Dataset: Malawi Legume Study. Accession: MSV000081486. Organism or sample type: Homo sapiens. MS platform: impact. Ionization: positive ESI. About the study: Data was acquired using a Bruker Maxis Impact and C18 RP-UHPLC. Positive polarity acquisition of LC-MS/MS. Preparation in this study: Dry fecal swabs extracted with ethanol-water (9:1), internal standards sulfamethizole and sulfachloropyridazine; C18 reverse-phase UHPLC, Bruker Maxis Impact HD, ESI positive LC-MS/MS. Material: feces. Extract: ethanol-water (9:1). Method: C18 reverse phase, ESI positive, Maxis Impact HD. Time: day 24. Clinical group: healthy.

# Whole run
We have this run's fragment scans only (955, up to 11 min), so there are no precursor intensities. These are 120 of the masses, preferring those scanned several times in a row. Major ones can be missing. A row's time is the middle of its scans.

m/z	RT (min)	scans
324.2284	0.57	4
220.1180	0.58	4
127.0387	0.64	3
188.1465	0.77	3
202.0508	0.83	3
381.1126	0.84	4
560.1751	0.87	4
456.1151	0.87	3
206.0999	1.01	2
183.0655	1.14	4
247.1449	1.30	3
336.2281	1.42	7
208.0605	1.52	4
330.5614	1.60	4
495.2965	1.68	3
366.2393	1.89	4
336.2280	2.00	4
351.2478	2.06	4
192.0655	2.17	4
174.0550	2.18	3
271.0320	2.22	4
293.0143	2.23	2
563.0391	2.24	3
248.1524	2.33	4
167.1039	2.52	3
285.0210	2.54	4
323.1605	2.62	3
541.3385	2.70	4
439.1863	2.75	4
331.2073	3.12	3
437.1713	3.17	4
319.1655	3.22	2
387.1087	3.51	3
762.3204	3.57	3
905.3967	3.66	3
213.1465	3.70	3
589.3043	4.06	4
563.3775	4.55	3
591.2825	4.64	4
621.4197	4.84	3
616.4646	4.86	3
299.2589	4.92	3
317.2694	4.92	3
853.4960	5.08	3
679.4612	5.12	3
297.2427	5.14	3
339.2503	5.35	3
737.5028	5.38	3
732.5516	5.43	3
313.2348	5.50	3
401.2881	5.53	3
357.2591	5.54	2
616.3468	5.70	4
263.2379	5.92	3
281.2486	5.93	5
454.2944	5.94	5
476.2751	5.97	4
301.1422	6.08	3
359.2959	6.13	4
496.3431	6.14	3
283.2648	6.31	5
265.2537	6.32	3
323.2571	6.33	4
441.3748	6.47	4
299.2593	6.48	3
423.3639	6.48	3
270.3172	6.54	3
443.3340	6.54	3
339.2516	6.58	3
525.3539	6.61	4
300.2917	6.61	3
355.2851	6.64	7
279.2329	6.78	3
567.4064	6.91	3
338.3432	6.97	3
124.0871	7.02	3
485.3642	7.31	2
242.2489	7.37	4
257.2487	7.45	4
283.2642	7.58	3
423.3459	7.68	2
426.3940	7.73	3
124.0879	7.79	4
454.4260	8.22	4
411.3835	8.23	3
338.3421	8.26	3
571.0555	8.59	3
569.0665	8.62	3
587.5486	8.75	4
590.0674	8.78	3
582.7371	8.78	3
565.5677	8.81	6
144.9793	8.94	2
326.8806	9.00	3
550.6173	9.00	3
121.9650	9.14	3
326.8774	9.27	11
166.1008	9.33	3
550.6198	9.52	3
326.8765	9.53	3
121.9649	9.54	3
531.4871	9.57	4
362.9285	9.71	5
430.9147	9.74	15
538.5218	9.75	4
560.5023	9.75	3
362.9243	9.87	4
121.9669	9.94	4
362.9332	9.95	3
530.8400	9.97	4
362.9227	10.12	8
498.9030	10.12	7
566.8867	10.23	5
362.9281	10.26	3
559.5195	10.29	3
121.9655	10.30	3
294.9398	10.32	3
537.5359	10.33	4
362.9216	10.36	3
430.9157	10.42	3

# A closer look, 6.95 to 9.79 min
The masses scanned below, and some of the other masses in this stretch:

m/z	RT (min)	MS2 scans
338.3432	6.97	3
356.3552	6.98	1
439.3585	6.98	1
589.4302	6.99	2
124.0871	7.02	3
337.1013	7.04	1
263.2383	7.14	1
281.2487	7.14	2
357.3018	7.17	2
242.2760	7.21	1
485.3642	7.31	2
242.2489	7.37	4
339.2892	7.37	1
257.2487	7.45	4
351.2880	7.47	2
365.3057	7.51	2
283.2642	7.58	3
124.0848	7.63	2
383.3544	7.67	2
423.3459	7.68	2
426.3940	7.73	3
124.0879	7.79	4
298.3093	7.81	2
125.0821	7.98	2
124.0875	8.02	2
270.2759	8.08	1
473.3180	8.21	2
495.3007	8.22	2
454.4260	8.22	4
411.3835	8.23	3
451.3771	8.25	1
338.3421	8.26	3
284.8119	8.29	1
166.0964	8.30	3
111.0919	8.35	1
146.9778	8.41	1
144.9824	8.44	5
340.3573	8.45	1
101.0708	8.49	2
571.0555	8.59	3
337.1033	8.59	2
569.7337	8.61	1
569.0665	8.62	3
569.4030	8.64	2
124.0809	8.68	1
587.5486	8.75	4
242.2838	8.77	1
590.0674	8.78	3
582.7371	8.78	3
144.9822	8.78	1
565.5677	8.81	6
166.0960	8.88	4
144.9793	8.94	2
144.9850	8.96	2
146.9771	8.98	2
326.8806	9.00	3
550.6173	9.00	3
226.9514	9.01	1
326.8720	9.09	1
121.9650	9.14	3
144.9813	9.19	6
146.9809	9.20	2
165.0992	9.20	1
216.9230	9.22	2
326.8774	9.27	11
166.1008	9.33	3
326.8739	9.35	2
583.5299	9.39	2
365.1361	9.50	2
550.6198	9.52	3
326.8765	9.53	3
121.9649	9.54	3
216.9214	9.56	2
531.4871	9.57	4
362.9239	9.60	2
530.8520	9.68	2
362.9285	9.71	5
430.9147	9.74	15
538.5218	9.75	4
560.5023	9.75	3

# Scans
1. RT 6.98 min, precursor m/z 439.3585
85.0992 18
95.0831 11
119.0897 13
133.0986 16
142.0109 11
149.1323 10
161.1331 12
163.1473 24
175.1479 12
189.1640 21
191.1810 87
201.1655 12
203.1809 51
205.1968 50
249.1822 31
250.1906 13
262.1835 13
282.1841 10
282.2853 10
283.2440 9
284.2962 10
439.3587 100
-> Ion formula C30H47O2+; adduct and structure open. Likely class: Prenol lipids.
Peak assignments:
439.3587: C30H47O2+ (precursor)
283.2440: C21H31+ (loss of C9H16O2)
205.1968: C15H25+
203.1809: C15H23+
191.1810: C14H23+
189.1640: C14H21+
175.1479: C13H19+
163.1473: C12H19+
161.1331: C12H17+
149.1323: C11H17+
Possible structures for C30H48O3 [M+H-H2O]+ (probability):
Maprounic acid b805169k075, CC1CCC2(C)CCC3(C)C(=CCC4C5(C)CCC(O)C(C)(C)C5CCC43C)C2C1C(=O)O: 5%
Dulcioic acid, CC1C(C(=O)O)CCC2(C)CCC3(C)C(=CCC4C5(C)CCC(O)C(C)(C)C5CCC43C)C12: 4%
Ursolic acid (Malol), CC1CC(C(=O)O)C2CCC3(C)C(=CCC4C5(C)CCC(O)C(C)(C)C5CCC43C)C2C1C: 4%
other: 87%

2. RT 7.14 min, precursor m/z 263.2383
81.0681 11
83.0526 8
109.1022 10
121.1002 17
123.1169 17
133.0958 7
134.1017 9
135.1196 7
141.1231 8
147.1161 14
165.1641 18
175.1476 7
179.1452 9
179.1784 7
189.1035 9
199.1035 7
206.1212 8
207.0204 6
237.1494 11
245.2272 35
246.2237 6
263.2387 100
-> Ion formula C18H31O+; adduct and structure open.
Peak assignments:
263.2387: C18H31O+ (precursor)
245.2272: C18H29+ (loss of H2O)
179.1784: C13H23+ (loss of C5H8O)
175.1476: C13H19+ (loss of C5H12O)
165.1641: C12H21+ (loss of C6H10O)
147.1161: C11H15+ (loss of C7H16O)
123.1169: C9H15+ (loss of C9H16O)
121.1002: C9H13+ (loss of C9H18O)
109.1022: C8H13+ (loss of C10H18O)

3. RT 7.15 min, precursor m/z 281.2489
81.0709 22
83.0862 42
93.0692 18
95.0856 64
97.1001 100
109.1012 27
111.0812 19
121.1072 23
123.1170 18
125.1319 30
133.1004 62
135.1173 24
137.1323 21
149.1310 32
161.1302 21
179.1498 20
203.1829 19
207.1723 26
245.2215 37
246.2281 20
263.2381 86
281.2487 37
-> Likely the lipid FA 18:2 (C18H32O2, [M+H]+).
Peak assignments:
281.2487: C18H33O2+ (precursor)
263.2381: C18H31O+ (loss of H2O)
137.1323: C10H17+ (loss of C8H16O2)
135.1173: C10H15+ (loss of C8H18O2)
133.1004: C10H13+
125.1319: C9H17+ (loss of C9H16O2)
123.1170: C9H15+ (loss of C9H18O2)
111.0812: C7H11O+ (loss of C11H22O)
109.1012: C8H13+ (loss of C10H20O2)
97.1001: C7H13+ (loss of C11H20O2)
95.0856: C7H11+ (loss of C11H22O2)
93.0692: C7H9+ (loss of C11H24O2)
83.0862: C6H11+ (loss of C12H22O2)
81.0709: C6H9+

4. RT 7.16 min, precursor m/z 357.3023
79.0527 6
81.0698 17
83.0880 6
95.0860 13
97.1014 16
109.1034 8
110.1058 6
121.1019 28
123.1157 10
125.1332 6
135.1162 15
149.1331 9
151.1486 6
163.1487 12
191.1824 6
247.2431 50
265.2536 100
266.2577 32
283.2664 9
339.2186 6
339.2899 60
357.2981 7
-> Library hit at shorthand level: MG 18:1 | C21H40O4 | [M+H]+.
Peak assignments:
357.2981: C21H41O4+ (precursor)
339.2899: C21H39O3+ (loss of H2O)
265.2536: C18H33O+ (loss of C3H8O3)
247.2431: C18H31+
163.1487: C12H19+
151.1486: C11H19+
149.1331: C11H17+
135.1162: C10H15+
125.1332: C9H17+
123.1157: C9H15+
121.1019: C9H13+
97.1014: C7H13+
95.0860: C7H11+
81.0698: C6H9+

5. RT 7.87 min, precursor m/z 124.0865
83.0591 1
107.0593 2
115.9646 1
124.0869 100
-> Ion formula C6H10N3+; adduct and structure open.
Peak assignments:
124.0869: C6H10N3+ (precursor)
107.0593: C6H7N2+ (loss of NH3)
83.0591: C4H7N2+ (loss of C2H3N)

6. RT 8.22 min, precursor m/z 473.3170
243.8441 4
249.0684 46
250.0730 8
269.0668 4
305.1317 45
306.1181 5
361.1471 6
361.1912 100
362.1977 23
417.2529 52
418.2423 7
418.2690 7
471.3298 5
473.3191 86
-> Ion C29H46O3P+, likely [M+H]+ of C29H45O3P; structure open.
Peak assignments:
473.3191: C29H46O3P+ (precursor)
417.2529: C25H38O3P+ (loss of C4H8)
361.1912: C21H30O3P+ (loss of C8H16)
305.1317: C17H22O3P+ (loss of C12H24)
Possible structures for C29H45O3P [M+H]+ (probability):
CC(C)(C)c1ccc(OP(C)(=O)Oc2ccc(C(C)(C)C)cc2C(C)(C)C)c(C(C)(C)C)c1: 25%
bis(2,4-ditert-butylphenyl) methyl phosphite, COP(Oc1ccc(C(C)(C)C)cc1C(C)(C)C)Oc1ccc(C(C)(C)C)cc1C(C)(C)C: 14%
Cc1cc(C(C)(C)C)c(OP(O)Oc2ccc(C(C)(C)C)cc2C(C)(C)C)c(C(C)(C)C)c1: 11%
other: 50%

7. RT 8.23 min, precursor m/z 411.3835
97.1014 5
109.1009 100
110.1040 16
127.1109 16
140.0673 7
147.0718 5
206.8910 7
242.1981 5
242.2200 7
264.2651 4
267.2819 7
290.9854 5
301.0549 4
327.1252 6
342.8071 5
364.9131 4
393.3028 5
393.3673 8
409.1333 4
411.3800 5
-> Ion C26H51O3+, likely [M+H]+ of C26H50O3; structure open.
Peak assignments:
411.3800: C26H51O3+ (precursor)
127.1109: C8H15O+
109.1009: C8H13+
97.1014: C7H13+

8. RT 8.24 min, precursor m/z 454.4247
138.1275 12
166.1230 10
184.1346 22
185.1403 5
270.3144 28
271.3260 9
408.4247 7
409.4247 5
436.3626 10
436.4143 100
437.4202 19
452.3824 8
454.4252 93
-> Tentatively 10-(octadecylamino)-10-oxodecanoic acid, CCCCCCCCCCCCCCCCCCNC(=O)CCCCCCCCC(=O)O or a related isomer (C28H55NO3, [M+H]+). Likely class: Fatty Acyls.
Peak assignments:
454.4252: C28H56NO3+ (precursor)
436.4143: C28H54NO2+ (loss of H2O)
270.3144: C18H40N+ (loss of C10H16O3)
184.1346: C10H18NO2+
166.1230: C10H16NO+
138.1275: C9H16N+

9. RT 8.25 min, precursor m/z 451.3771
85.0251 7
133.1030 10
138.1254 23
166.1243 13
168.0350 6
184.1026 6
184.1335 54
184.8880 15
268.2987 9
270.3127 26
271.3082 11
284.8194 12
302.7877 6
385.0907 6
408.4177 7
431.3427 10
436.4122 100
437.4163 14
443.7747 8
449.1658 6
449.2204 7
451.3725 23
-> Ion formula C26H52NaO4+; adduct and structure open. This ion alone may not settle the call. Some main peaks are unassigned, so the spectrum may be mixed.

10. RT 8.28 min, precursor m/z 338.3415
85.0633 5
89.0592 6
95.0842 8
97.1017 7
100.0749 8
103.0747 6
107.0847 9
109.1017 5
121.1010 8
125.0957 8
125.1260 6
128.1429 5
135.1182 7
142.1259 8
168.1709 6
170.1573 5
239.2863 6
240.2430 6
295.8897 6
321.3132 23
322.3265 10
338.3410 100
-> Tentative composition C22H44NO+.

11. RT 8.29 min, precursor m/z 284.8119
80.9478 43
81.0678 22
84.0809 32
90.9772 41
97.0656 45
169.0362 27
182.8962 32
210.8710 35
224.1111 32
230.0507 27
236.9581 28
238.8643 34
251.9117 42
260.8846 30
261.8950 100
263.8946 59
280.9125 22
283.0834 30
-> Low-mass fragments fit 84.0809 C5H10N+. Often a marker: 84.0809 (lysine or pipecolate immonium); isomers are possible.

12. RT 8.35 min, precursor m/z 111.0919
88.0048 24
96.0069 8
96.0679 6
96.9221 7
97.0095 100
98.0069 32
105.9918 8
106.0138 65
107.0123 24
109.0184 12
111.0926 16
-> Tentative composition C6H11N2+. Some main peaks are unassigned, so the spectrum may be mixed.

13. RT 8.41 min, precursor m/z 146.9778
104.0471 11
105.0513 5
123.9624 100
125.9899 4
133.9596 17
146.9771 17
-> Reads as inorganic or metal-containing ion.

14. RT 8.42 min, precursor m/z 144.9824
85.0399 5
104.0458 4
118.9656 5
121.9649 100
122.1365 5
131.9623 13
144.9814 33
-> Reads as inorganic or metal-containing ion.

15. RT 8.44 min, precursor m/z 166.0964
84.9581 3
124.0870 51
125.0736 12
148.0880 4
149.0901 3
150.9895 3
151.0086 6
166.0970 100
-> Formula candidates: C8H12N3O+ 0.63. Top candidate: [M+H]+ of C8H11N3O. Assuming C8H12N3O+: fragment formulas: 148.0880 C8H10N3+, 124.0870 C6H10N3+.

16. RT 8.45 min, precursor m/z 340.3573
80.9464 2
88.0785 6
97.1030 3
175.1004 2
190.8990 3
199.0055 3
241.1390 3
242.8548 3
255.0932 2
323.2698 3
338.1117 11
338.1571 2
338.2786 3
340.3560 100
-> Tentative composition C22H46NO+. A better scan would help confirm this.

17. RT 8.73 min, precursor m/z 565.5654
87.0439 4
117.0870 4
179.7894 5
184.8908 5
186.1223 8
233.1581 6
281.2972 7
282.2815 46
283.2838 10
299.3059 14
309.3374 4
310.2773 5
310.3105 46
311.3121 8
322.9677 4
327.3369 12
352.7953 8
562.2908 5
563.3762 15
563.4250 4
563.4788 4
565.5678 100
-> Tentative composition C36H73N2O2+.
Peak assignments:
565.5678: C36H73N2O2+ (precursor)
327.3369: C20H43N2O+
310.3105: C20H40NO+
299.3059: C18H39N2O+
282.2815: C18H36NO+
281.2972: C18H37N2+
87.0439: C4H7O2+
Possible structures for C36H72N2O2 [M+H]+ (probability):
N-[2-(hexadecanoylamino)ethyl]octadecanamide, CCCCCCCCCCCCCCCCCC(=O)NCCNC(=O)CCCCCCCCCCCCCCC: 33%
N-[4-(hexadecanoylamino)butyl]hexadecanamide, CCCCCCCCCCCCCCCC(=O)NCCCCNC(=O)CCCCCCCCCCCCCCC: 7%
other: 60%

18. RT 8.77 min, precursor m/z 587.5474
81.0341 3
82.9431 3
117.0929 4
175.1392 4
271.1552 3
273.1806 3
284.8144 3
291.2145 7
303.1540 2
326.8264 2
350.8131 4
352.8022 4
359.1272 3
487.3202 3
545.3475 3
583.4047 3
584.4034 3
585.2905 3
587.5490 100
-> Tentative composition C36H72N2NaO2+. This ion alone may not settle the call.

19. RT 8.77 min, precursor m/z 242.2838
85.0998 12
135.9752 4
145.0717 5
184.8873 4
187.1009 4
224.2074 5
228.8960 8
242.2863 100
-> Ion formula C16H36N+; adduct and structure open.

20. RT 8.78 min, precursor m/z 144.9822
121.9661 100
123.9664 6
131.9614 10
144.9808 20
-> Reads as inorganic or metal-containing ion.

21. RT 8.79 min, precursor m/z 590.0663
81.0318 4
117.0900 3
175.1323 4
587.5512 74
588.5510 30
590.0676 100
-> Reads as inorganic or metal-containing ion. A better scan would help confirm this.

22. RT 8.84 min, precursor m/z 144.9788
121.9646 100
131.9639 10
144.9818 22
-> Reads as inorganic or metal-containing ion.

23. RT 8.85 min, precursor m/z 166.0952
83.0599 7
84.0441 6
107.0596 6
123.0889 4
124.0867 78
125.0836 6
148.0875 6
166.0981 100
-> Ion C8H12N3O+, likely [M+H]+ of C8H11N3O; structure open.
Peak assignments:
166.0981: C8H12N3O+ (precursor)
148.0875: C8H10N3+ (loss of H2O)
124.0867: C6H10N3+ (loss of C2H2O)
107.0596: C6H7N2+ (loss of C2H5NO)
84.0441: C4H6NO+ (loss of C4H6N2)
83.0599: C4H7N2+ (loss of C4H5NO)
Possible structures for C8H11N3O [M+H]+ (probability):
CC(=O)Nc1ccc(C)c(N)n1 (in silico): 8%
CC(=O)Nc1cc(C)cc(N)n1 (in silico): 4%
CC(=O)Nc1nc(N)ccc1C (in silico): 3%
other: 85%

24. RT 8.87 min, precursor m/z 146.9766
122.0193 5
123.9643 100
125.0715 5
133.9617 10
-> Reads as inorganic or metal-containing ion.

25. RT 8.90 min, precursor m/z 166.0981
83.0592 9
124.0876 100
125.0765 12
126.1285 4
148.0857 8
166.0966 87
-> Ion C8H12N3O+, likely [M+H]+ of C8H11N3O; structure open. Likely class: Organonitrogen compounds.
Peak assignments:
166.0966: C8H12N3O+ (precursor)
148.0857: C8H10N3+ (loss of H2O)
124.0876: C6H10N3+ (loss of C2H2O)
83.0592: C4H7N2+ (loss of C4H5NO)
Possible structures for C8H11N3O [M+H]+ (probability):
N-(4,6-dimethylpyrimidin-2-yl)acetamide, CC(=O)Nc1nc(C)cc(C)n1: 5%
N-(2,5-dimethylpyrimidin-4-yl)acetamide, CC(=O)Nc1nc(C)ncc1C (in silico): 5%
other: 90%

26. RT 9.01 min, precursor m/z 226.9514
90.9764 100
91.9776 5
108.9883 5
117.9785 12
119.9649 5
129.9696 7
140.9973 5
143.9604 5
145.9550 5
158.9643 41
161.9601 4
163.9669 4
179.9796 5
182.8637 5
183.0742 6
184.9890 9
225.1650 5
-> Reads as salt cluster ion.

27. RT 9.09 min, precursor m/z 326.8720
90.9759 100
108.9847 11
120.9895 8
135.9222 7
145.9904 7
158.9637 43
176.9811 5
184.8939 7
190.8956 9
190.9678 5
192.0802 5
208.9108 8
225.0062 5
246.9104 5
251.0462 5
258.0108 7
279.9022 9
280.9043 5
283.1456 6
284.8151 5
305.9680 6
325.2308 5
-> Reads as inorganic or metal-containing ion. A better scan would help confirm this.

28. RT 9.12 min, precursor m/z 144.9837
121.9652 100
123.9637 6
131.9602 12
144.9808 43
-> Tentative composition C5H2N2NaS+. A better scan would help confirm this. Some main peaks are unassigned, so the spectrum may be mixed.

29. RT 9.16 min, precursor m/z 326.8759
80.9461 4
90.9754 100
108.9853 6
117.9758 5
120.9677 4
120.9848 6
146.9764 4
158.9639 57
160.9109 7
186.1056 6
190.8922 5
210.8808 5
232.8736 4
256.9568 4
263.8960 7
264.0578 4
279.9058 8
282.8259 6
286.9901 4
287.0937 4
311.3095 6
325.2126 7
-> Likely salt cluster ion: C2H4O4Cl2F3Na3K+. A better scan would help confirm this.

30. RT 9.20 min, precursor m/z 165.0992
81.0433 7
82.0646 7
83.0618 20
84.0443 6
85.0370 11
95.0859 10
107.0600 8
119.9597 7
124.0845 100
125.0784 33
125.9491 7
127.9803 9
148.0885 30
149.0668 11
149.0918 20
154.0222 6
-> Low-mass fragments fit 107.0600 C6H7N2+, 95.0859 C7H11+, 84.0443 C4H6NO+.

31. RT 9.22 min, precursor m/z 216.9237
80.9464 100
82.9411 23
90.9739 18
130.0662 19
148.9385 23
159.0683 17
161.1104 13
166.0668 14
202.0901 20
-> Reads as inorganic or metal-containing ion. A better scan would help confirm this.

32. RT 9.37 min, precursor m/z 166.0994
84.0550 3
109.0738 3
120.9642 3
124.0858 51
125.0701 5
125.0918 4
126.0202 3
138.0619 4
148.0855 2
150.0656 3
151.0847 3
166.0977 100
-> Ion C8H12N3O+, likely [M+H]+ of C8H11N3O; structure open. Likely class: Organonitrogen compounds.
Peak assignments:
166.0977: C8H12N3O+ (precursor)
150.0656: C7H8N3O+ (loss of CH4)
125.0701: C6H9N2O+ (loss of C2H3N)
124.0858: C6H10N3+ (loss of C2H2O)
84.0550: C3H6N3+ (loss of C5H6O)
Possible structures for C8H11N3O [M+H]+ (probability):
N-(4,6-dimethylpyrimidin-2-yl)acetamide, CC(=O)Nc1nc(C)cc(C)n1: 5%
N-(2,5-dimethylpyrimidin-4-yl)acetamide, CC(=O)Nc1nc(C)ncc1C (in silico): 5%
other: 90%

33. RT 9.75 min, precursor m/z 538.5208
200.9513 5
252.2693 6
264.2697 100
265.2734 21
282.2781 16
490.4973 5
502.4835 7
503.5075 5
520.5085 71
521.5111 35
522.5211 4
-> Fragments are those of a ceramide. Mass fits Cer 18:1;O2/16:0, C34H67NO3, as [M+H]+.
Peak assignments:
520.5085: C34H66NO2+ (loss of H2O)
490.4973: C33H64NO+ (loss of CH4O2)
282.2781: C18H36NO+
264.2697: C18H34N+
252.2693: C17H34N+

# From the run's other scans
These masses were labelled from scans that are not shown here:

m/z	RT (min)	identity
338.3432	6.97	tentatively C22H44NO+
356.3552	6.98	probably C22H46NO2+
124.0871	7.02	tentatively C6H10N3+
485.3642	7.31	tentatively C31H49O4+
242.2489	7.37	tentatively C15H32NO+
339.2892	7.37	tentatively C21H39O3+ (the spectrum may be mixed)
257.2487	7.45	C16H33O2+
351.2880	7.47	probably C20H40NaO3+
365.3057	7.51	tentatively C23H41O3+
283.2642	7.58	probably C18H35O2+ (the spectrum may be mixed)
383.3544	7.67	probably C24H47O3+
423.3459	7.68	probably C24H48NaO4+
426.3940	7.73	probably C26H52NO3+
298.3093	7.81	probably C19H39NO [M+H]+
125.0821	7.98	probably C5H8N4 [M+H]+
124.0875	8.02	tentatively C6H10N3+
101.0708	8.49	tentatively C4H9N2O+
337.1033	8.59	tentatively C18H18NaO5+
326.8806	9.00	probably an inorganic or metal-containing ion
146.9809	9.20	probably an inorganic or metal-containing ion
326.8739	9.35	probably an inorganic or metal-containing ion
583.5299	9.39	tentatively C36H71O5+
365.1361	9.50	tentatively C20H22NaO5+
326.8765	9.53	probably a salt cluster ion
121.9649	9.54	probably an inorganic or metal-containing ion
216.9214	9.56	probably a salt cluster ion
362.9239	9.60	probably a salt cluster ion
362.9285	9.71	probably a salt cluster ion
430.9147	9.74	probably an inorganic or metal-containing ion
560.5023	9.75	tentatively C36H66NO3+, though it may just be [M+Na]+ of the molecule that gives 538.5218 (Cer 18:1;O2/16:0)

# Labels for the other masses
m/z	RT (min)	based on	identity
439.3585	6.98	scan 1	C30H47O2+
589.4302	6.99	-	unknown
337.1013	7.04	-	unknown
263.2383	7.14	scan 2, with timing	probably [M+H-H2O]+ of the molecule that gives 281.2487 (likely FA 18:2)
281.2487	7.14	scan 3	likely FA 18:2, C18H32O2 [M+H]+
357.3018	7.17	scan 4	putatively MG 18:1, C21H40O4 [M+H]+
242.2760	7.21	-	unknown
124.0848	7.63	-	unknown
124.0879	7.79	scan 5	C6H10N3+
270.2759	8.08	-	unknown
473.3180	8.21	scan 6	probably C29H45O3P [M+H]+
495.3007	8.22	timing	probably [M+Na]+ of the molecule that gives 473.3180 (C29H45O3P)
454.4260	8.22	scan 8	tentatively 10-(octadecylamino)-10-oxodecanoic acid or an isomer, C28H55NO3 [M+H]+, usually a lab contaminant
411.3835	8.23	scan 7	probably C26H50O3 [M+H]+
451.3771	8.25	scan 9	probably C26H52NaO4+ (the spectrum may be mixed)
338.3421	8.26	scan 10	tentatively C22H44NO+
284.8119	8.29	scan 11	unknown
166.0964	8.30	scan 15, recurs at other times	unknown (perhaps background, or a peak's tail)
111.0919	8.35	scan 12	tentatively C6H11N2+ (the spectrum may be mixed)
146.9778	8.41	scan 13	probably an inorganic or metal-containing ion
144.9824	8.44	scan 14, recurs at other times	probably an inorganic or metal-containing ion (perhaps background, or a peak's tail)
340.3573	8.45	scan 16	tentatively C22H46NO+
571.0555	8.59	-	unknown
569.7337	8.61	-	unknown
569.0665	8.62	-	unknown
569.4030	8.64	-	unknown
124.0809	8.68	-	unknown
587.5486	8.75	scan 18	tentatively C36H72N2NaO2+
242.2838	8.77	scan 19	probably C16H36N+
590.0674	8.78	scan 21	probably an inorganic or metal-containing ion
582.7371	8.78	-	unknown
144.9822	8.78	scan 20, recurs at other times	probably an inorganic or metal-containing ion (perhaps background, or a peak's tail)
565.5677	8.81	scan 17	tentatively C36H73N2O2+
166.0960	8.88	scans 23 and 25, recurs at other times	probably C8H11N3O [M+H]+ (perhaps background, or a peak's tail)
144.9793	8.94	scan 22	probably an inorganic or metal-containing ion
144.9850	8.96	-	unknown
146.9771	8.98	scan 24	probably an inorganic or metal-containing ion
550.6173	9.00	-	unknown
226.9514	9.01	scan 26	probably a salt cluster ion
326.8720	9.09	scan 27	probably an inorganic or metal-containing ion
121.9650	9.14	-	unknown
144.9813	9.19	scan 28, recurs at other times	tentatively C5H2N2NaS+ (the spectrum may be mixed) (perhaps background, or a peak's tail)
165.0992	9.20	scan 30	unknown
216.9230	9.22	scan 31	probably an inorganic or metal-containing ion
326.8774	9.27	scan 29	probably a salt cluster ion
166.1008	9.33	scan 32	probably C8H11N3O [M+H]+
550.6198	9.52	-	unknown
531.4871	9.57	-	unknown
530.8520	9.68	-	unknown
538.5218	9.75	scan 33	Cer 18:1;O2/16:0, C34H67NO3 [M+H]+

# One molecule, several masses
- At 7.14 min, 2 masses probably come from one molecule, likely FA 18:2 (C18H32O2): 281.2487 [M+H]+ and 263.2383 [M+H-H2O]+.
- At 8.21 min, 2 masses probably come from one molecule, C29H45O3P: 473.3180 [M+H]+ and 495.3007 [M+Na]+.